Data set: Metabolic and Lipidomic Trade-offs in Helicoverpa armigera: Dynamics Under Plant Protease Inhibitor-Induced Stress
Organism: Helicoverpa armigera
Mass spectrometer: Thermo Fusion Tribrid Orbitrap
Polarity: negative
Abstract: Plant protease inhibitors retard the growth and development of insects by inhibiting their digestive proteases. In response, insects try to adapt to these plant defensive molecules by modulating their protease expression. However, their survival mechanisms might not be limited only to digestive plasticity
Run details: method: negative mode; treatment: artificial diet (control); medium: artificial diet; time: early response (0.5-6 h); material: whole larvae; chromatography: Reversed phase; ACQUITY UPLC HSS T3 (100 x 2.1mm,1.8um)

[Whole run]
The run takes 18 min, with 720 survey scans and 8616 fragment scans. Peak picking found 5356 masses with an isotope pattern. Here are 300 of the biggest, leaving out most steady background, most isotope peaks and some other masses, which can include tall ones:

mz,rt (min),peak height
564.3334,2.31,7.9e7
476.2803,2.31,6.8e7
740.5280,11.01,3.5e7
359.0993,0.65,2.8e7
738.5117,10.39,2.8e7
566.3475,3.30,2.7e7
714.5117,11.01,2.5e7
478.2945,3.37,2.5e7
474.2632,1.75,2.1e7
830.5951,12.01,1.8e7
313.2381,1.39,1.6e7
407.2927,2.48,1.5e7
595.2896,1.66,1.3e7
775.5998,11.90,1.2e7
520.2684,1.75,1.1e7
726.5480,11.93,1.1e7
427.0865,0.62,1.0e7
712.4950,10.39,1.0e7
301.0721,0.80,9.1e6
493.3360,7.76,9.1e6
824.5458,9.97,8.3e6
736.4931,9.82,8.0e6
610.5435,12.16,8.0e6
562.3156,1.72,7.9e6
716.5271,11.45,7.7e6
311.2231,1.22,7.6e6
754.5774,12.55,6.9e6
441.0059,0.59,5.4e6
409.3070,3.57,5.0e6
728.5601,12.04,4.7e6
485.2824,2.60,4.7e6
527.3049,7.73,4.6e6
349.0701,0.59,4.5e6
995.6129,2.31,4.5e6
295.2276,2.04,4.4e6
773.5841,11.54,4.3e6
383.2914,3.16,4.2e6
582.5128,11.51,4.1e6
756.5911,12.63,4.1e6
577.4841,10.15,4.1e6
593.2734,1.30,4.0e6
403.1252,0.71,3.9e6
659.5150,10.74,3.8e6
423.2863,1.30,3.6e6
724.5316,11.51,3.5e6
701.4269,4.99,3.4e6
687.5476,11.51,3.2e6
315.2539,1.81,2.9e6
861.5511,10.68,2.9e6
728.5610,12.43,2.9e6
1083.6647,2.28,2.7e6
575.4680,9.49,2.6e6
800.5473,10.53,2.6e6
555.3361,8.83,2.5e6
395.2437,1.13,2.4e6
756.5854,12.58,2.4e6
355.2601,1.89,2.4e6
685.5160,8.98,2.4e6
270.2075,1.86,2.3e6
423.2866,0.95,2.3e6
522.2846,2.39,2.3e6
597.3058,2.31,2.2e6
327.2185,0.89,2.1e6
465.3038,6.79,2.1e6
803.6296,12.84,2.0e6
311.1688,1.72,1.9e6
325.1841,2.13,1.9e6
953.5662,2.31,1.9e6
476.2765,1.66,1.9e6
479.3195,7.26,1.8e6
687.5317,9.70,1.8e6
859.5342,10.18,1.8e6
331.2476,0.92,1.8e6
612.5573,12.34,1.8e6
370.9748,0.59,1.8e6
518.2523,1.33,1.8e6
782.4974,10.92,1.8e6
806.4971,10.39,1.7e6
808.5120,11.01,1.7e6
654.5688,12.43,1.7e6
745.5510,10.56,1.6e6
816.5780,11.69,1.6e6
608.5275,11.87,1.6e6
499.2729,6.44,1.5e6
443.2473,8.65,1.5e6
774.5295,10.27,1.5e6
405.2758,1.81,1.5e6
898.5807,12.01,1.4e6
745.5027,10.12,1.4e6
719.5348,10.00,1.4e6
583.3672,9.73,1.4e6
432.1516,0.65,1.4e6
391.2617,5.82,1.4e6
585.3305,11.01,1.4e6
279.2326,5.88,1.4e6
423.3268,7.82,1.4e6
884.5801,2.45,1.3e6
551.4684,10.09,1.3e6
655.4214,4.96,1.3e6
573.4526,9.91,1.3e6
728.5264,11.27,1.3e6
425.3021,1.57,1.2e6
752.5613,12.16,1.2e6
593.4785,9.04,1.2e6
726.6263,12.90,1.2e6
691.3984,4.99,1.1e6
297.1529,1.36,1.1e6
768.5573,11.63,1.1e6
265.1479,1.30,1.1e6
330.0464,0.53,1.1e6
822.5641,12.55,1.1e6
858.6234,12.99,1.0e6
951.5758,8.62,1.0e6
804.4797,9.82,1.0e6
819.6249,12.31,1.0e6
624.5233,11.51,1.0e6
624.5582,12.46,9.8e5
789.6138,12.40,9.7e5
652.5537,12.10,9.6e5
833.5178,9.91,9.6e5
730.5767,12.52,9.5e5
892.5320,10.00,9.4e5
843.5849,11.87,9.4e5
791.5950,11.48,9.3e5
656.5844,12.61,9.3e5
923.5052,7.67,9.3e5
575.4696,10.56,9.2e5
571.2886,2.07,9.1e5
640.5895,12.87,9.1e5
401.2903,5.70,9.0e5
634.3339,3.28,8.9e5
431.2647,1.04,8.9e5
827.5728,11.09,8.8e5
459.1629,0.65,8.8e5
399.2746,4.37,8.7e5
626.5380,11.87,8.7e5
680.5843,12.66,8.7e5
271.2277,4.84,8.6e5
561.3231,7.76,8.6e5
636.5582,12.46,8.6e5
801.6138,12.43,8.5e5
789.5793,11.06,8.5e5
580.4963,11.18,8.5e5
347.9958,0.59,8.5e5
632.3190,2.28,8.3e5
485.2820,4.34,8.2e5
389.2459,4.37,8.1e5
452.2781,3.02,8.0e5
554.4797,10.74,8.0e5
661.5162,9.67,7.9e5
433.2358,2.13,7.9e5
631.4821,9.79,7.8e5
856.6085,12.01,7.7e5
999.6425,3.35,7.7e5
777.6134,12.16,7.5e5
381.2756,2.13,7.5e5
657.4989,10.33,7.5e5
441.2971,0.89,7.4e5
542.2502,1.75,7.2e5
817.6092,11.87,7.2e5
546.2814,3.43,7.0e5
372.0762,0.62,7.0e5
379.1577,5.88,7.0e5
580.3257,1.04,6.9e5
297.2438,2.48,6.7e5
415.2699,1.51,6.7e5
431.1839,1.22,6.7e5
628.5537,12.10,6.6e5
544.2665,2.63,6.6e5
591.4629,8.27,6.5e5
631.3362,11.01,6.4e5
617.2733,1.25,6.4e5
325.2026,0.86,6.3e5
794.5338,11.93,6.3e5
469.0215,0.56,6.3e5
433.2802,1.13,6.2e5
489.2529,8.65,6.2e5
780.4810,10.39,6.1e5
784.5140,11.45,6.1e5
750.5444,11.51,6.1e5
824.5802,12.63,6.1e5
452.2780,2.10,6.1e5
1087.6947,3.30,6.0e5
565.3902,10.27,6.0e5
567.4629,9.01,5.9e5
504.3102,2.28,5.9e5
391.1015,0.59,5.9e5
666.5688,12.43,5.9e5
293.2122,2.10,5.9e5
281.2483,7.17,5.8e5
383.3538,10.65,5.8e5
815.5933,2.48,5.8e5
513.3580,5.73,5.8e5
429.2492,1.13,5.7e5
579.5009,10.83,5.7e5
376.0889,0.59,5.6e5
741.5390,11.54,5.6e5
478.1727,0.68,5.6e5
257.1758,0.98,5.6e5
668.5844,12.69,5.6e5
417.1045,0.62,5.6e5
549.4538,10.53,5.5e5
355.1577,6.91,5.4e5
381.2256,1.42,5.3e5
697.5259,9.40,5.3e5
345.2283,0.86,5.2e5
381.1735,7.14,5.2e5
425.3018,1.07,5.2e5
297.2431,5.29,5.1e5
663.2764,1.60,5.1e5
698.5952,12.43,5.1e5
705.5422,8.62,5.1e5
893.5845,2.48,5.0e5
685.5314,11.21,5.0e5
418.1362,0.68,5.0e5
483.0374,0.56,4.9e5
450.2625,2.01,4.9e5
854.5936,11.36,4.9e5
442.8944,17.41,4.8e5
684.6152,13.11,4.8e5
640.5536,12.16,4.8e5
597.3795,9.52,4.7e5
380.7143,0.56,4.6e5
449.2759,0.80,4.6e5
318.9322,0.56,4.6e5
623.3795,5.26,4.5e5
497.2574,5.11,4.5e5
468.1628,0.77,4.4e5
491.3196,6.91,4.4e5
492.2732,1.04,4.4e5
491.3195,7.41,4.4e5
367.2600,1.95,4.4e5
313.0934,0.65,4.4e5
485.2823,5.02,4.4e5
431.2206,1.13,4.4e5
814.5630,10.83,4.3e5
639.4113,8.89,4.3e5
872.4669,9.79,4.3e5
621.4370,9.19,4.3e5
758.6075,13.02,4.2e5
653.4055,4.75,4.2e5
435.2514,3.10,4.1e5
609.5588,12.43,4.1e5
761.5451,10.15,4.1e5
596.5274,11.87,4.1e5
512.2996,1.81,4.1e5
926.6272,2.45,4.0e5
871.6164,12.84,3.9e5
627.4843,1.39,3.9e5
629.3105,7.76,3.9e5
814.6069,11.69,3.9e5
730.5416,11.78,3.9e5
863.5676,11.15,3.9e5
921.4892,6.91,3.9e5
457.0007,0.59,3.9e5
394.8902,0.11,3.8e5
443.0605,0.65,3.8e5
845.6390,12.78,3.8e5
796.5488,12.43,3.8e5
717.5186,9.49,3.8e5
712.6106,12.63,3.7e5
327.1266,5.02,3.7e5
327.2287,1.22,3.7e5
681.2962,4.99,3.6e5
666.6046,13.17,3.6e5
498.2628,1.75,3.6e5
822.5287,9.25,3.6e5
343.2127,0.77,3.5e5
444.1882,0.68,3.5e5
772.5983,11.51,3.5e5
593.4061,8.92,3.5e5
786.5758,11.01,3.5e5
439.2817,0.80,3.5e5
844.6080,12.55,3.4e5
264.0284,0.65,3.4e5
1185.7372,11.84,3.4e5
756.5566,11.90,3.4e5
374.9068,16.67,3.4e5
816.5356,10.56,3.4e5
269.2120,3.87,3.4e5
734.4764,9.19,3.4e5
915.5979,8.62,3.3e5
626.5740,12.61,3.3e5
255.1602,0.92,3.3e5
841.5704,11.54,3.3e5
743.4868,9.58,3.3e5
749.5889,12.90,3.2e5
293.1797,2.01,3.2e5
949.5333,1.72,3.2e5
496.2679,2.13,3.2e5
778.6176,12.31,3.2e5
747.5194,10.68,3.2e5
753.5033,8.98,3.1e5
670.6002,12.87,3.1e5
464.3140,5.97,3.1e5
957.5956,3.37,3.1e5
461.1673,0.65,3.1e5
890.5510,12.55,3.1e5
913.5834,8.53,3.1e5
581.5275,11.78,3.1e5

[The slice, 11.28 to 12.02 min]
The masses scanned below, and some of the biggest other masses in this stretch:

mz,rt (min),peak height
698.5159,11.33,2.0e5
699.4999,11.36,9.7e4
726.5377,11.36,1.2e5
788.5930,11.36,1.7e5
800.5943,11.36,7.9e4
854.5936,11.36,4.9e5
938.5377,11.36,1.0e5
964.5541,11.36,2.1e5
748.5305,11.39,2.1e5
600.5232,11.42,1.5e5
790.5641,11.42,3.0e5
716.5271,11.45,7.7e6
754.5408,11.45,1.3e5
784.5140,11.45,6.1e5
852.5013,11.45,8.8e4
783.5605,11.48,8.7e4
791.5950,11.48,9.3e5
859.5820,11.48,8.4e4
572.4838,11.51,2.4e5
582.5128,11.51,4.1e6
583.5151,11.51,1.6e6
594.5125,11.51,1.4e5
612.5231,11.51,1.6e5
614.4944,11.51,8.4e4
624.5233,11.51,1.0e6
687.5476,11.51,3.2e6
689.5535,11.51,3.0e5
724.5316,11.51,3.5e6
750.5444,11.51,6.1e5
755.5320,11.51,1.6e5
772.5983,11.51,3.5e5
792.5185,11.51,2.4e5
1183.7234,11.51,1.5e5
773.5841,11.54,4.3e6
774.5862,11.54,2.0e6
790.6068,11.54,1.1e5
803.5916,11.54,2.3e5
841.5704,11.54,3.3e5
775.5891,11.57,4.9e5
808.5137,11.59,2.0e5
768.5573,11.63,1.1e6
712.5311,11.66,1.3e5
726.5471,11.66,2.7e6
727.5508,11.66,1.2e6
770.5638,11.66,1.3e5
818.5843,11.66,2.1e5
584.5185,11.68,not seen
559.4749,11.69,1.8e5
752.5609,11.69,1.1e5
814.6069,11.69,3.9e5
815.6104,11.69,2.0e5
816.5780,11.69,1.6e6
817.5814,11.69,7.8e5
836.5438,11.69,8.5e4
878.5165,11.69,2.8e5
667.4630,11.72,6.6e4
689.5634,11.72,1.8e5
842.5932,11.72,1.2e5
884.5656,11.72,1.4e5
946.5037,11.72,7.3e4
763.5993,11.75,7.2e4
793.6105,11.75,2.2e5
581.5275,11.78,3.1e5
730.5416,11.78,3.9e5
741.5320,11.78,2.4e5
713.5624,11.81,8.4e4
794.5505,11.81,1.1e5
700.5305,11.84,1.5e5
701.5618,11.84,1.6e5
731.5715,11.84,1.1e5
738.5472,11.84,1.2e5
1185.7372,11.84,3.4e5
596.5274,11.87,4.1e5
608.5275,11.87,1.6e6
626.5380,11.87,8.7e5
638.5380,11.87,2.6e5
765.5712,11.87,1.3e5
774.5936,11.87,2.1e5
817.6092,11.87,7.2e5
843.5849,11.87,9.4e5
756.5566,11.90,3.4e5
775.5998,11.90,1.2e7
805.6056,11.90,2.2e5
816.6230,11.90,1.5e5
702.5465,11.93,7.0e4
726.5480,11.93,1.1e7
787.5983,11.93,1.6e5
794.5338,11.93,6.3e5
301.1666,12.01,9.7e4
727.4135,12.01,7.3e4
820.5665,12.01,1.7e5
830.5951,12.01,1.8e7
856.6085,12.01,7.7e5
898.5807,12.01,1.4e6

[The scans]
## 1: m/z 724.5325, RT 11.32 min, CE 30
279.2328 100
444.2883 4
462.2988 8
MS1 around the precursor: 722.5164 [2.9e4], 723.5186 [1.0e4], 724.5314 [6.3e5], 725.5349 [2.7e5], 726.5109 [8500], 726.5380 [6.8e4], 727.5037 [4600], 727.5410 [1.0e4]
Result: C41H75NO7P-; most likely C41H76NO7P as [M-H]-. No structure assigned. Class: Glycerophospholipids.
Peaks:
279.2328 = C18H31O2-
444.2883 = C23H43NO5P-
462.2988 = C23H45NO6P-

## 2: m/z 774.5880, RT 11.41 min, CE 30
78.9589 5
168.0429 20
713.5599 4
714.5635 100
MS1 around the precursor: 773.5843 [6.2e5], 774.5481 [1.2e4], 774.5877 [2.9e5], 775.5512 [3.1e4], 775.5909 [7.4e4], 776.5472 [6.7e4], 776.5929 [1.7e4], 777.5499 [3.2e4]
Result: A weak lead: SM 36:2;O2, C41H81N2O6P, [M+HCOO]-. The selected precursor is its M+1 isotope peak.

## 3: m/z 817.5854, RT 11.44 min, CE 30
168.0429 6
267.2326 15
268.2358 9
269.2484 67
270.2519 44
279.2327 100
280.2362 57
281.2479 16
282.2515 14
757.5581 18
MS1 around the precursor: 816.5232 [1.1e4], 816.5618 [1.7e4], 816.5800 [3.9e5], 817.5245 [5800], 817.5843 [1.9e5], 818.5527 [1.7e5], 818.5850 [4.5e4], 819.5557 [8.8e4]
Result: Ion formula probably C44H83NO10P-.

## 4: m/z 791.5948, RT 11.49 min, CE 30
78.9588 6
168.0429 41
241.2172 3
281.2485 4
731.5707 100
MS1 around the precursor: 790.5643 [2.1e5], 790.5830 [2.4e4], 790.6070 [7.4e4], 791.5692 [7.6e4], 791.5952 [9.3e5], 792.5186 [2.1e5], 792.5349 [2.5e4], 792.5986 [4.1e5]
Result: A weak lead: SM 36:1;O3, C41H83N2O7P, [M+HCOO]-.
Peaks:
78.9588 = O3P-
168.0429 = C4H11NO4P-
731.5707 = C40H80N2O7P- (C2H4O2 lost)

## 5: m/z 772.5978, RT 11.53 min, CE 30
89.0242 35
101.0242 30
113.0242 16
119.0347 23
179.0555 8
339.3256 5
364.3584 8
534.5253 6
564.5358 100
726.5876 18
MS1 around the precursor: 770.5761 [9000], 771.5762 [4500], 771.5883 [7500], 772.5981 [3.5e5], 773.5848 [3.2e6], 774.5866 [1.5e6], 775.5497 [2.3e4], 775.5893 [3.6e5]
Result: Ion formula C43H82NO10-; adduct and structure open. Class: Sphingolipids.
Peaks:
89.0242 = C3H5O3-
101.0242 = C4H5O3-
113.0242 = C5H5O3-
119.0347 = C4H7O4-
179.0555 = C6H11O6-
339.3256 = C22H43O2-
364.3584 = C24H46NO-
534.5253 = C35H68NO2-
564.5358 = C36H70NO3-
726.5876 = C42H80NO8- (CH2O2 lost)

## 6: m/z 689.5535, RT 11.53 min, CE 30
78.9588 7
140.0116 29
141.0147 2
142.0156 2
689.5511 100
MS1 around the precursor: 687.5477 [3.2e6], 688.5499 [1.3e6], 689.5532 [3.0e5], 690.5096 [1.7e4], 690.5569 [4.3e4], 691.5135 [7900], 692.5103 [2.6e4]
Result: Probably PE-Cer 36:1;O2, C38H77N2O6P, as [M-H]-. The selected precursor is its M+2 isotope peak.

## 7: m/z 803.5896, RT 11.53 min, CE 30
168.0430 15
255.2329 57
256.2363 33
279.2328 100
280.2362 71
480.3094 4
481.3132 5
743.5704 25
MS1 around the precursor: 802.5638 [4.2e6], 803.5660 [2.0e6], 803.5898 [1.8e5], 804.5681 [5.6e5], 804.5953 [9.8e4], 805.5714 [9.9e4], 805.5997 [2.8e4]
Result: Ion formula probably C43H84N2O9P-. The spectrum may be mixed.
Peaks:
168.0430 = C4H11NO4P-
255.2329 = C16H31O2-
279.2328 = C18H31O2-
743.5704 = C41H80N2O7P- (C2H4O2 lost)

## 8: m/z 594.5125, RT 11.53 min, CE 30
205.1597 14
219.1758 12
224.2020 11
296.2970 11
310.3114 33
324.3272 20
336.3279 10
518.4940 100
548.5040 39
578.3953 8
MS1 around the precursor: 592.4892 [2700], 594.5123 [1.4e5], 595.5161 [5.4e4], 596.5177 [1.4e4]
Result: A weak lead: Cer 35:2;O2, C35H67NO3, [M+HCOO]-.
Peaks:
205.1597 = C14H21O-
219.1758 = C15H23O-
224.2020 = C14H26NO-
296.2970 = C19H38NO-
310.3114 = C20H40NO-
324.3272 = C21H42NO-
336.3279 = C22H42NO-
518.4940 = C34H64NO2- (C2H4O3 lost)
548.5040 = C35H66NO3- (CH2O2 lost)

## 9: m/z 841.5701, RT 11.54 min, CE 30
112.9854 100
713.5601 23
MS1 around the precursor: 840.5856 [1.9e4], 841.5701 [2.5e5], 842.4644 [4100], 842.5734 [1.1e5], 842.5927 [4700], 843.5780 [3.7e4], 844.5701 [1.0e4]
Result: Ion formula C43H83N2NaO10P-; adduct and structure open. Another ion of the same compound would help confirm this.
Peaks:
112.9854 = C2H2NaO4-

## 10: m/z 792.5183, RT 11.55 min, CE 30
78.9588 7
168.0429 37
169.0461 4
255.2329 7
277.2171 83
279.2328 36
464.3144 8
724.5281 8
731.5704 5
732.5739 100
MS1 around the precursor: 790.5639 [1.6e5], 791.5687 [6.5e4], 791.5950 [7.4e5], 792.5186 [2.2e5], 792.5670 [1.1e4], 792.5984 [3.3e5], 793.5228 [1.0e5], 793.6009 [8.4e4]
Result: This mass peaks at the same time as that of scan 1, and the two masses fit one molecule, C41H76NO7P, as [M-H]- there and [M-H+HCOONa]- here. That would make the ion C42H76NNaO9P-.
Peaks:
78.9588 = O3P-
255.2329 = C16H31O2-
277.2171 = C18H29O2-
279.2328 = C18H31O2-

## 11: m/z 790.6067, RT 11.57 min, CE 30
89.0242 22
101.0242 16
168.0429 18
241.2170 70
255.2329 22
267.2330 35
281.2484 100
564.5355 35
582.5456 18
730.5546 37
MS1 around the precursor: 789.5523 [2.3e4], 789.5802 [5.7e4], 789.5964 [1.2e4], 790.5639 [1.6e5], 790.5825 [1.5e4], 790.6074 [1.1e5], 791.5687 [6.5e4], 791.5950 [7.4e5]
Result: Ion formula probably C43H84NO11-. The spectrum may be mixed.
Peaks:
89.0242 = C3H5O3-
101.0242 = C4H5O3-
168.0429 = C8H8O4-•
241.2170 = C15H29O2-
255.2329 = C16H31O2-
267.2330 = C17H31O2-
281.2484 = C18H33O2-
564.5355 = C36H70NO3-
582.5456 = C36H72NO4-

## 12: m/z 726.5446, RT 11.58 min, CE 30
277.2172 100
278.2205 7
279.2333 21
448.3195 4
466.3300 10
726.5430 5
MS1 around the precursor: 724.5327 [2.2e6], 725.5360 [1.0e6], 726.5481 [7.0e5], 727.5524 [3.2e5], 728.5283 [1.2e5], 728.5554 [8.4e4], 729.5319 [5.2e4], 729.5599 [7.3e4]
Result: Probably PE O-36:3, C41H78NO7P, as [M-H]-.
Peaks:
277.2172 = C18H29O2-
279.2333 = C18H31O2-
466.3300 = C23H49NO6P-
726.5430 = C41H77NO7P- (precursor)

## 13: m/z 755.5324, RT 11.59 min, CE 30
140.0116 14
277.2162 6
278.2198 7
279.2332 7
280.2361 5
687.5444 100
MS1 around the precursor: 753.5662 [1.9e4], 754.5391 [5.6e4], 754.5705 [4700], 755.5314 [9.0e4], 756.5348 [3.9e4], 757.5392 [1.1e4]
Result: Probably PE-Cer 36:1;O2, C38H77N2O6P, as [M-H+HCOONa]-. Another ion of the same compound would help confirm this.
Peaks:
279.2332 = C18H31O2-

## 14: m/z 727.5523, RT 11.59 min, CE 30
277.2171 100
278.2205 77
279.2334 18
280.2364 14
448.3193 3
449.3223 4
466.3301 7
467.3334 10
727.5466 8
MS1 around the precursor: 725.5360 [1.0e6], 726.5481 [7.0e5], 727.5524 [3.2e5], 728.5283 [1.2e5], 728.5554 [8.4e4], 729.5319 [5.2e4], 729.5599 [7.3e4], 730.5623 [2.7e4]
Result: A weak lead: PE O-36:3, C41H78NO7P, [M-H]-. The selected precursor is its M+1 isotope peak.

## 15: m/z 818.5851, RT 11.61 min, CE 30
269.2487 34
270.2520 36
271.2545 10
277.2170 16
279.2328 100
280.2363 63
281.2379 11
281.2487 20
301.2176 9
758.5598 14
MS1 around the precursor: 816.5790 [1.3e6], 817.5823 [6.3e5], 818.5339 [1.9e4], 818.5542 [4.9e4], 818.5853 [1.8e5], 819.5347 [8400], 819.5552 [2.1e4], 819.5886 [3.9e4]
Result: Ion formula probably C44H83NO10P-.

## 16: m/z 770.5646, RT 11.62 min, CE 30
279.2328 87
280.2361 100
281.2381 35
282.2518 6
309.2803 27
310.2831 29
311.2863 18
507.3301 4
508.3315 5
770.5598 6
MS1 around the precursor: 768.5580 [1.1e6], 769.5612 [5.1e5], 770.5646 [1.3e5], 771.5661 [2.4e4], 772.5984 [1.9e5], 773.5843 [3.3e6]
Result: Ion formula probably C43H79NO8P-. The selected precursor is its M+2 isotope peak.

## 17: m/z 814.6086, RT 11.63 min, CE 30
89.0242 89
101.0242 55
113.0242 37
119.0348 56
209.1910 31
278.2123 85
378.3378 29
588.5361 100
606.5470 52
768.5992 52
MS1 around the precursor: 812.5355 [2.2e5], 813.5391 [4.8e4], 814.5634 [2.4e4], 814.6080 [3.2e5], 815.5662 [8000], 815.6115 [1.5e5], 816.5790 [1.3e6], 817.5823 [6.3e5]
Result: Ion formula probably C45H84NO11-.
Peaks:
89.0242 = C3H5O3-
101.0242 = C4H5O3-
113.0242 = C5H5O3-
119.0348 = C4H7O4-
209.1910 = C14H25O-
278.2123 = C17H28NO2-
378.3378 = C24H44NO2-
588.5361 = C38H70NO3-
606.5470 = C38H72NO4-
768.5992 = C44H82NO9- (CH2O2 lost)

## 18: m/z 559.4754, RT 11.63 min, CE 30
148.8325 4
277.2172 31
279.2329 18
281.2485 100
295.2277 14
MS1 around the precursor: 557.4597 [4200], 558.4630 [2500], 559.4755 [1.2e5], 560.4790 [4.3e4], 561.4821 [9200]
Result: Ion formula C36H63O4-; adduct and structure open.
Peaks:
277.2172 = C18H29O2-
279.2329 = C18H31O2-
281.2485 = C18H33O2-
295.2277 = C18H31O3-

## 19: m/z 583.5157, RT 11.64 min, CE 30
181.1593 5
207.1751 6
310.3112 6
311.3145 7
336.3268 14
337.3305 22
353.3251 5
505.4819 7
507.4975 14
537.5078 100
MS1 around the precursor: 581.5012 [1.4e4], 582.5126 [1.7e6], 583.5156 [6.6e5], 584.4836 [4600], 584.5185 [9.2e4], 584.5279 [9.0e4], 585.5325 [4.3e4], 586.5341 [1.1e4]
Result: Ion formula C35H68NO5-; adduct and structure open. The selected precursor is its M+1 isotope peak.

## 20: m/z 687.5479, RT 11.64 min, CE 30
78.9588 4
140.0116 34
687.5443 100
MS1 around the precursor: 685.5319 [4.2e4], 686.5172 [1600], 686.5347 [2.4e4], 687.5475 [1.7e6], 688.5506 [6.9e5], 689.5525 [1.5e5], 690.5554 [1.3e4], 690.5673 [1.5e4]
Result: C38H76N2O6P-; most likely C38H77N2O6P as [M-H]-. No structure assigned.
Peaks:
78.9588 = O3P-
140.0116 = C2H7NO4P-
687.5443 = C38H76N2O6P- (precursor)

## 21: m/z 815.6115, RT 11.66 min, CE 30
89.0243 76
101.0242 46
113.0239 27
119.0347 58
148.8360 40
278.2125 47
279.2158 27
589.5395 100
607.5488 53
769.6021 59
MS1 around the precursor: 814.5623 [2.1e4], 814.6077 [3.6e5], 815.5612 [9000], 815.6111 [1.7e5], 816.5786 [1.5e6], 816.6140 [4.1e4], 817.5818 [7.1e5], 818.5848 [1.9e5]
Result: Ion formula probably C45H84NO11-. The selected precursor is its M+1 isotope peak.

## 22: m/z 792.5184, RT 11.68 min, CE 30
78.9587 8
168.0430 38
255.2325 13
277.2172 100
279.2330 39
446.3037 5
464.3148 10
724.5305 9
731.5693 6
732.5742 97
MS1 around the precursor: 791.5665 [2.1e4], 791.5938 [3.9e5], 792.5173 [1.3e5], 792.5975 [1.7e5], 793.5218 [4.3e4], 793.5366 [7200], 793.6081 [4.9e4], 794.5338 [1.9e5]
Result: This mass peaks at the same time as that of scan 1, and together they fit one molecule, C41H76NO7P, as [M-H]- there and [M-H+HCOONa]- here. Probably PE O-36:4, C41H76NO7P, as [M-H+HCOONa]-. Another ion of the same compound would help confirm this. The spectrum may be mixed.
Peaks:
78.9587 = O3P-
255.2325 = C16H31O2-
277.2172 = C18H29O2-
279.2330 = C18H31O2-

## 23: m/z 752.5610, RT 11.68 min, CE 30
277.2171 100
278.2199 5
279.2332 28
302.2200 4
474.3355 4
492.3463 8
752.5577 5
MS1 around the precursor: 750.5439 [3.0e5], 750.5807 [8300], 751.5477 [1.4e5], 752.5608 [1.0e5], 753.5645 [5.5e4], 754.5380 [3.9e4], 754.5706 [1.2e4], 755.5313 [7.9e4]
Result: A weak lead: PE O-38:4, C43H80NO7P, [M-H]-.
Peaks:
277.2171 = C18H29O2-
279.2332 = C18H31O2-
492.3463 = C25H51NO6P-
752.5577 = C43H79NO7P- (precursor)

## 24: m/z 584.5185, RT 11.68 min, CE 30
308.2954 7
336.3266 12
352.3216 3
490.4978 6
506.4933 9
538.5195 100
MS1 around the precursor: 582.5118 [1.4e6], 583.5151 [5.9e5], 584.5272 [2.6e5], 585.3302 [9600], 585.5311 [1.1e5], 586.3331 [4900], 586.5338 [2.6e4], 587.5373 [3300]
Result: Ion formula probably C35H68NO5-. The selected precursor is its M+2 isotope peak.

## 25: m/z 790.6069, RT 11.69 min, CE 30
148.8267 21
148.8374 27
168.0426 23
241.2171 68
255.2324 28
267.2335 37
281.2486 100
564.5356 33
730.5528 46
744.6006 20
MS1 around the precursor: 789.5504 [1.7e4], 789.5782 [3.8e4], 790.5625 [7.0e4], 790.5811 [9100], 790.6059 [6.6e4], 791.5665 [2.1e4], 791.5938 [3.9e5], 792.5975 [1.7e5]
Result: Ion formula probably C43H84NO11-. The spectrum may be mixed.
Peaks:
168.0426 = C8H8O4-•
241.2171 = C15H29O2-
255.2324 = C16H31O2-
267.2335 = C17H31O2-
281.2486 = C18H33O2-
564.5356 = C36H70NO3-
744.6006 = C42H82NO9- (CH2O2 lost)

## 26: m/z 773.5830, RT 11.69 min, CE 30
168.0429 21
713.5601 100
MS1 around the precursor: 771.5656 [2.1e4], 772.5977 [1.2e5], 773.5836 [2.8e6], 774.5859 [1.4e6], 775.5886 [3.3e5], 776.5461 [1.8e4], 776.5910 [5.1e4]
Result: C42H82N2O8P-; most likely C41H81N2O6P as [M+HCOO]-. No structure assigned.
Peaks:
168.0429 = C4H11NO4P-
713.5601 = C40H78N2O6P- (C2H4O2 lost)

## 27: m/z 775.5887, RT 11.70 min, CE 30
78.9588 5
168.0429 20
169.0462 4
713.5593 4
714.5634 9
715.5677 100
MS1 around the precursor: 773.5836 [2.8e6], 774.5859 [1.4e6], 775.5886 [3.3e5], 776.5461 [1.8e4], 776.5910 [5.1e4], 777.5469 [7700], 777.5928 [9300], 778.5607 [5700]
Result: A weak lead: SM 36:2;O2, C41H81N2O6P, [M+HCOO]-. The selected precursor is its M+2 isotope peak.

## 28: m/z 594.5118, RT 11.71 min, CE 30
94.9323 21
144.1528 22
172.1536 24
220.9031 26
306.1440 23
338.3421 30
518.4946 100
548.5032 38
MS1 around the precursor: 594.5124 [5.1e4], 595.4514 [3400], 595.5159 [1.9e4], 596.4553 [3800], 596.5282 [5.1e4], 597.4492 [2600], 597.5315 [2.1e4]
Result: Ion formula probably C36H68NO5-.
Peaks:
338.3421 = C22H44NO-
518.4946 = C34H64NO2- (C2H4O3 lost)
548.5032 = C35H66NO3- (CH2O2 lost)

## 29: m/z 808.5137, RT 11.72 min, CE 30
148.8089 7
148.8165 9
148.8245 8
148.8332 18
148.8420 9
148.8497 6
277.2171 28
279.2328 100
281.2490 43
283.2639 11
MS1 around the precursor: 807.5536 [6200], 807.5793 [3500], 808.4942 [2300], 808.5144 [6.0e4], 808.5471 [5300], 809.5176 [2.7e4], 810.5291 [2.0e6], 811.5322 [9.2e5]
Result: Probably PS 38:5, C44H76NO10P, as [M-H]-.
Peaks:
277.2171 = C18H29O2-
279.2328 = C18H31O2-
281.2490 = C18H33O2-
283.2639 = C18H35O2-

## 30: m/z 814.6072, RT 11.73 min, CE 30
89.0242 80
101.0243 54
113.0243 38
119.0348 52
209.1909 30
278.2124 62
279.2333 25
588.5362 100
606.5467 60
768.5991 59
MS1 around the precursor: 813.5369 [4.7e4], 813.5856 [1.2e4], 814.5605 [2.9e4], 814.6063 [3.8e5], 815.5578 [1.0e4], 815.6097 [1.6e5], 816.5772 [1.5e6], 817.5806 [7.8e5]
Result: Ion formula probably C45H84NO11-.
Peaks:
89.0242 = C3H5O3-
101.0243 = C4H5O3-
113.0243 = C5H5O3-
119.0348 = C4H7O4-
209.1909 = C14H25O-
278.2124 = C17H28NO2-
279.2333 = C18H31O2-
588.5362 = C38H70NO3-
606.5467 = C38H72NO4-
768.5991 = C44H82NO9- (CH2O2 lost)

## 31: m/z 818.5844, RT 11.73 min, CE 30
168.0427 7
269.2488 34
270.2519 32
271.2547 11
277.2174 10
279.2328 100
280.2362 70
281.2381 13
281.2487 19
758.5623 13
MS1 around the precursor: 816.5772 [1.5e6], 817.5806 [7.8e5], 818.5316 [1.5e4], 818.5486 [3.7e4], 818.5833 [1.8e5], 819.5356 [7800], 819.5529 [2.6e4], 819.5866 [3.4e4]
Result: Ion formula probably C44H83NO10P-.

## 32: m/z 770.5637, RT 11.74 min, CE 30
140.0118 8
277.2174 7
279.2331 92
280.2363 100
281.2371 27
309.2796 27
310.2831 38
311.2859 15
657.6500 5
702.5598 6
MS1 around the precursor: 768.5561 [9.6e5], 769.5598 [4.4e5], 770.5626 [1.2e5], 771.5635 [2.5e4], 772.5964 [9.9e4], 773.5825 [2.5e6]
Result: Ion formula probably C43H79NO8P-. The selected precursor is its M+2 isotope peak.

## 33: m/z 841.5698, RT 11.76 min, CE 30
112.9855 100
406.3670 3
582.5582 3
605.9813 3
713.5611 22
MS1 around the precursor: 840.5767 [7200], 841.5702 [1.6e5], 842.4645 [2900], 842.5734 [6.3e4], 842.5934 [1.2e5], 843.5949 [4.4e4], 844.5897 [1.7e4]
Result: Comes out with scan 26, and together they fit one molecule, C41H81N2O6P, as [M+HCOO]- there and [M+HCOO+HCOONa]- here. That would make the ion C43H83N2NaO10P-.
Peaks:
112.9855 = C2H2NaO4-

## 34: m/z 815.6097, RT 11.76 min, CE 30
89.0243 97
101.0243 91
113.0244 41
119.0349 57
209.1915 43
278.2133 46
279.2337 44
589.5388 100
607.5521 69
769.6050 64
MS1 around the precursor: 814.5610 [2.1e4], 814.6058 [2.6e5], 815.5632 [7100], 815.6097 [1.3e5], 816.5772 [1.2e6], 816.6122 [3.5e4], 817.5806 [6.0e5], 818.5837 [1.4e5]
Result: Ion formula C45H84NO11-; adduct and structure open. The selected precursor is its M+1 isotope peak.

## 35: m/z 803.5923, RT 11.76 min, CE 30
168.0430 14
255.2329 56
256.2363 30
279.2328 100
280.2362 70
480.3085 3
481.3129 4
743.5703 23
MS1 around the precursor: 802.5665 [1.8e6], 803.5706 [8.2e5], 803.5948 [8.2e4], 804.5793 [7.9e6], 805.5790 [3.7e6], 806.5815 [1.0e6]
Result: Ion formula probably C43H84N2O9P-. The spectrum may be mixed.
Peaks:
168.0430 = C4H11NO4P-
255.2329 = C16H31O2-
279.2328 = C18H31O2-
743.5703 = C41H80N2O7P- (C2H4O2 lost)

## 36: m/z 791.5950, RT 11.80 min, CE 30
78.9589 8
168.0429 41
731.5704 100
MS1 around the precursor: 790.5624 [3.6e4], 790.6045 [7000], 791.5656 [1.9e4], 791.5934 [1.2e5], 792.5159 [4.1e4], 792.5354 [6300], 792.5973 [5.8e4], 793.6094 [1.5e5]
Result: A weak lead: SM 36:1;O3, C41H83N2O7P, [M+HCOO]-.
Peaks:
78.9589 = O3P-
168.0429 = C4H11NO4P-
731.5704 = C40H80N2O7P- (C2H4O2 lost)

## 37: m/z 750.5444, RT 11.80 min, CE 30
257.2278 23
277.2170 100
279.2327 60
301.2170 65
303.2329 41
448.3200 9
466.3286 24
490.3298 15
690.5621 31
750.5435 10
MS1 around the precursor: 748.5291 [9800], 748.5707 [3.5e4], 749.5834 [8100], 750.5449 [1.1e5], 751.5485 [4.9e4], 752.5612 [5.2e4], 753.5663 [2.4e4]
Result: Appears at about the same time as scan 20, and together they fit one molecule, C38H77N2O6P, as [M-H]- there and [M+NO3]- here. Going by this scan only: Probably PE O-38:5, C43H78NO7P, as [M-H]-.
Peaks:
257.2278 = C19H29-
277.2170 = C18H29O2-
279.2327 = C18H31O2-
301.2170 = C20H29O2-
303.2329 = C20H31O2-
448.3200 = C23H47NO5P-
466.3286 = C23H49NO6P-
490.3298 = C25H49NO6P-
750.5435 = C43H77NO7P- (precursor)

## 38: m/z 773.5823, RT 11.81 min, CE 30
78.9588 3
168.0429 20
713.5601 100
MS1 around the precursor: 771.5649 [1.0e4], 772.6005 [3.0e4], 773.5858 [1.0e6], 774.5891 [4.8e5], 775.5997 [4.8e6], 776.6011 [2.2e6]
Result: C42H82N2O8P-; most likely C41H81N2O6P as [M+HCOO]-. No structure assigned.
Peaks:
168.0429 = C4H11NO4P-
713.5601 = C40H78N2O6P- (C2H4O2 lost)

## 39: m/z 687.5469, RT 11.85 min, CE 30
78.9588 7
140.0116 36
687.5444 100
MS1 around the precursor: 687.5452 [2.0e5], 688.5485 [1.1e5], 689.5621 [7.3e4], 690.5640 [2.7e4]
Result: C38H76N2O6P-; most likely C38H77N2O6P as [M-H]-. No structure assigned. Class: Organic phosphoric acids and derivatives.
Peaks:
78.9588 = O3P-
140.0116 = C2H7NO4P-
687.5444 = C38H76N2O6P- (precursor)

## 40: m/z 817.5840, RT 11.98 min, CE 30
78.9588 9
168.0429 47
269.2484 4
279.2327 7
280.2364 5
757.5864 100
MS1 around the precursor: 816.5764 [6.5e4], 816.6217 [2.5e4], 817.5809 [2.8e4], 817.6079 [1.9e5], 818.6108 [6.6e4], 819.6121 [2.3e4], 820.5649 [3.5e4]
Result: Ion formula probably C44H83NO10P-. The selected precursor is its M+1 isotope peak. The spectrum may be mixed.

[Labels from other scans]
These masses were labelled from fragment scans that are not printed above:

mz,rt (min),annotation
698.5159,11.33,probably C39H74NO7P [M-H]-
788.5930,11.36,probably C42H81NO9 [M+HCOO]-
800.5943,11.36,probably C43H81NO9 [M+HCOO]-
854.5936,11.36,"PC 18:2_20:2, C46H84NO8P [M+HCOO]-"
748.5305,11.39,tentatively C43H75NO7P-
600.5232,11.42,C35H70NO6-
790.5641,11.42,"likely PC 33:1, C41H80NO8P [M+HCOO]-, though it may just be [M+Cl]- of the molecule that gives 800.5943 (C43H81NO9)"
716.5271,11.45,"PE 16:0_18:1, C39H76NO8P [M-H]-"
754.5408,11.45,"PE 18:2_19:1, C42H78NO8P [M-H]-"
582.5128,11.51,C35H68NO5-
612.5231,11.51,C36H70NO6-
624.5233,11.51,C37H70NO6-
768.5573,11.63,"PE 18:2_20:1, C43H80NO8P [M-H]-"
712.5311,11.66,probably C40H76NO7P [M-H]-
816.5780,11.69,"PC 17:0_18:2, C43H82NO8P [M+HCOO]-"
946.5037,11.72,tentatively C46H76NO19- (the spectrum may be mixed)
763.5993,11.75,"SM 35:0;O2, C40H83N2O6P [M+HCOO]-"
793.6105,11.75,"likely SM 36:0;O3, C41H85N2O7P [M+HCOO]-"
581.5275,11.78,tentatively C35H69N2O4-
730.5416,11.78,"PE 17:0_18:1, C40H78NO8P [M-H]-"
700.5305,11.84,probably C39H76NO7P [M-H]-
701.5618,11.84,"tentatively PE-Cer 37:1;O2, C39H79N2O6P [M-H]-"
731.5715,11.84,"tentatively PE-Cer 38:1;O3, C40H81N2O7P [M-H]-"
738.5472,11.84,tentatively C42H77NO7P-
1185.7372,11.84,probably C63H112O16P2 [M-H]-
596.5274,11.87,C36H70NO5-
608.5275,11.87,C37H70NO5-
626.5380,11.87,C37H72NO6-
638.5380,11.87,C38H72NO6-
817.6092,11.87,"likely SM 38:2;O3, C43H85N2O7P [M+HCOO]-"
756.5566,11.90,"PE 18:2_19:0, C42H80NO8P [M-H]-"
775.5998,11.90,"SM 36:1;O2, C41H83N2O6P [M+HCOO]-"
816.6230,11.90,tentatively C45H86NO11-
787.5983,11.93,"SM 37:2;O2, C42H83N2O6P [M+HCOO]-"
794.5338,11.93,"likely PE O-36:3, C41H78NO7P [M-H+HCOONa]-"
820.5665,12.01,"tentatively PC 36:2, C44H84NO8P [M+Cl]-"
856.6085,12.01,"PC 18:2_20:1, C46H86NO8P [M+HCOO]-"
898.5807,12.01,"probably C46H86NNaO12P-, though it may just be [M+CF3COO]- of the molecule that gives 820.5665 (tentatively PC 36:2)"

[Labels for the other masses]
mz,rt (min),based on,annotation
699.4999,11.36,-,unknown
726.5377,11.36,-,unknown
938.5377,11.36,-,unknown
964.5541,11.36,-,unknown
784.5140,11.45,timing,probably [M-H+HCOONa]- of the molecule that gives 716.5271 (PE 16:0_18:1)
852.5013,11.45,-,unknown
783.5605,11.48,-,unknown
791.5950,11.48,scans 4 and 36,"tentatively SM 36:1;O3, C41H83N2O7P [M+HCOO]-"
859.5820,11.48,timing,probably [M+HCOO+HCOONa]- of the molecule that gives 791.5950 (tentatively SM 36:1;O3)
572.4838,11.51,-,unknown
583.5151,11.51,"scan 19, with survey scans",probably an isotope peak of 582.5128
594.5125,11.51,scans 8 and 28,"tentatively Cer 35:2;O2, C35H67NO3 [M+HCOO]-"
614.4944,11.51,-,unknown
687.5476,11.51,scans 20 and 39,probably C38H77N2O6P [M-H]-
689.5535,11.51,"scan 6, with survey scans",probably an isotope peak of 687.5476
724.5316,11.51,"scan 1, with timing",probably [M-H]- of the molecule that gives 792.5185 (likely PE O-36:4)
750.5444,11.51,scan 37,"likely PE O-38:5, C43H78NO7P [M-H]-"
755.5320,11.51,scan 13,"likely PE-Cer 36:1;O2, C38H77N2O6P [M-H+HCOONa]-"
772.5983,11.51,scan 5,C43H82NO10-
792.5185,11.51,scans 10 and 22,"likely PE O-36:4, C41H76NO7P [M-H+HCOONa]- (the spectrum may be mixed)"
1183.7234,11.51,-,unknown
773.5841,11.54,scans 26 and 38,probably C41H81N2O6P [M+HCOO]-
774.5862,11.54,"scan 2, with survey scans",probably an isotope peak of 773.5841
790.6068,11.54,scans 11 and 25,tentatively C43H84NO11- (the spectrum may be mixed)
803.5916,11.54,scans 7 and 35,tentatively C43H84N2O9P- (the spectrum may be mixed)
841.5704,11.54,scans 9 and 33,probably C43H83N2NaO10P-
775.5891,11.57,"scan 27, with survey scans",probably an isotope peak of 773.5841
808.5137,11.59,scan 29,"likely PS 38:5, C44H76NO10P [M-H]-"
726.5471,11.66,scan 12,"likely PE O-36:3, C41H78NO7P [M-H]-"
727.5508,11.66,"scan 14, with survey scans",probably an isotope peak of 726.5471
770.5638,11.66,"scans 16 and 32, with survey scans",probably an isotope peak of 768.5573
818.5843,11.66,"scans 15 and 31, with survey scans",probably an isotope peak of 816.5780
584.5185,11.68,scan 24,"perhaps an isotope peak of C35H68NO5- (not in the survey scan, so doubtful)"
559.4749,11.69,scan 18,C36H63O4-
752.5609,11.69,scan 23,"tentatively PE O-38:4, C43H80NO7P [M-H]-"
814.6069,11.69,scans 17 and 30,tentatively C45H84NO11-
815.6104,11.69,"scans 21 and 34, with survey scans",probably an isotope peak of 814.6069
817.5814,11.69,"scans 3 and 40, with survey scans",probably an isotope peak of 816.5780
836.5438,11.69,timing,probably [M-H+HCOONa]- of the molecule that gives 768.5573 (PE 18:2_20:1)
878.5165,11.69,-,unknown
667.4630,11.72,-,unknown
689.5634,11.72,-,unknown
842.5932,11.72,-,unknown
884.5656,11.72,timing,probably [M+HCOO+HCOONa]- of the molecule that gives 816.5780 (PC 17:0_18:2)
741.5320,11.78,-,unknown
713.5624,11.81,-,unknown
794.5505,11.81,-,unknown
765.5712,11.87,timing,probably [M+Cl]- of the molecule that gives 775.5998 (SM 36:1;O2)
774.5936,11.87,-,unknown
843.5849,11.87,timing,probably [M+HCOO+HCOONa]- of the molecule that gives 775.5998 (SM 36:1;O2)
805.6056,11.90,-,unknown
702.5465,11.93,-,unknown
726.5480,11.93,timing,probably [M-H]- of the molecule that gives 794.5338 (likely PE O-36:3)
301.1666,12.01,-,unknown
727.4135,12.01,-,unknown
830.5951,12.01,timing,probably [M+HCOO]- of the molecule that gives 820.5665 (tentatively PC 36:2)

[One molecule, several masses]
- At 11.45 min, 2 masses probably come from one molecule, PE 16:0_18:1 (C39H76NO8P): 716.5271 [M-H]- and 784.5140 [M-H+HCOONa]-.
- At 11.48 min, 2 masses probably come from one molecule, tentatively SM 36:1;O3 (C41H83N2O7P): 791.5950 [M+HCOO]- and 859.5820 [M+HCOO+HCOONa]-.
- At 11.51 min, 2 masses probably come from one molecule, likely PE O-36:4 (C41H76NO7P): 792.5185 [M-H+HCOONa]- and 724.5316 [M-H]-.
- At 11.63 min, 2 masses probably come from one molecule, PE 18:2_20:1 (C43H80NO8P): 768.5573 [M-H]- and 836.5438 [M-H+HCOONa]-.
- At 11.69 min, 2 masses probably come from one molecule, PC 17:0_18:2 (C43H82NO8P): 816.5780 [M+HCOO]- and 884.5656 [M+HCOO+HCOONa]-.
- At 11.90 min, 3 masses probably come from one molecule, SM 36:1;O2 (C41H83N2O6P): 775.5998 [M+HCOO]-, 765.5712 [M+Cl]- and 843.5849 [M+HCOO+HCOONa]-.
- At 11.93 min, 2 masses probably come from one molecule, likely PE O-36:3 (C41H78NO7P): 794.5338 [M-H+HCOONa]- and 726.5480 [M-H]-.
- At 12.01 min, 2 masses probably come from one molecule, tentatively PC 36:2 (C44H84NO8P): 820.5665 [M+Cl]- and 830.5951 [M+HCOO]-.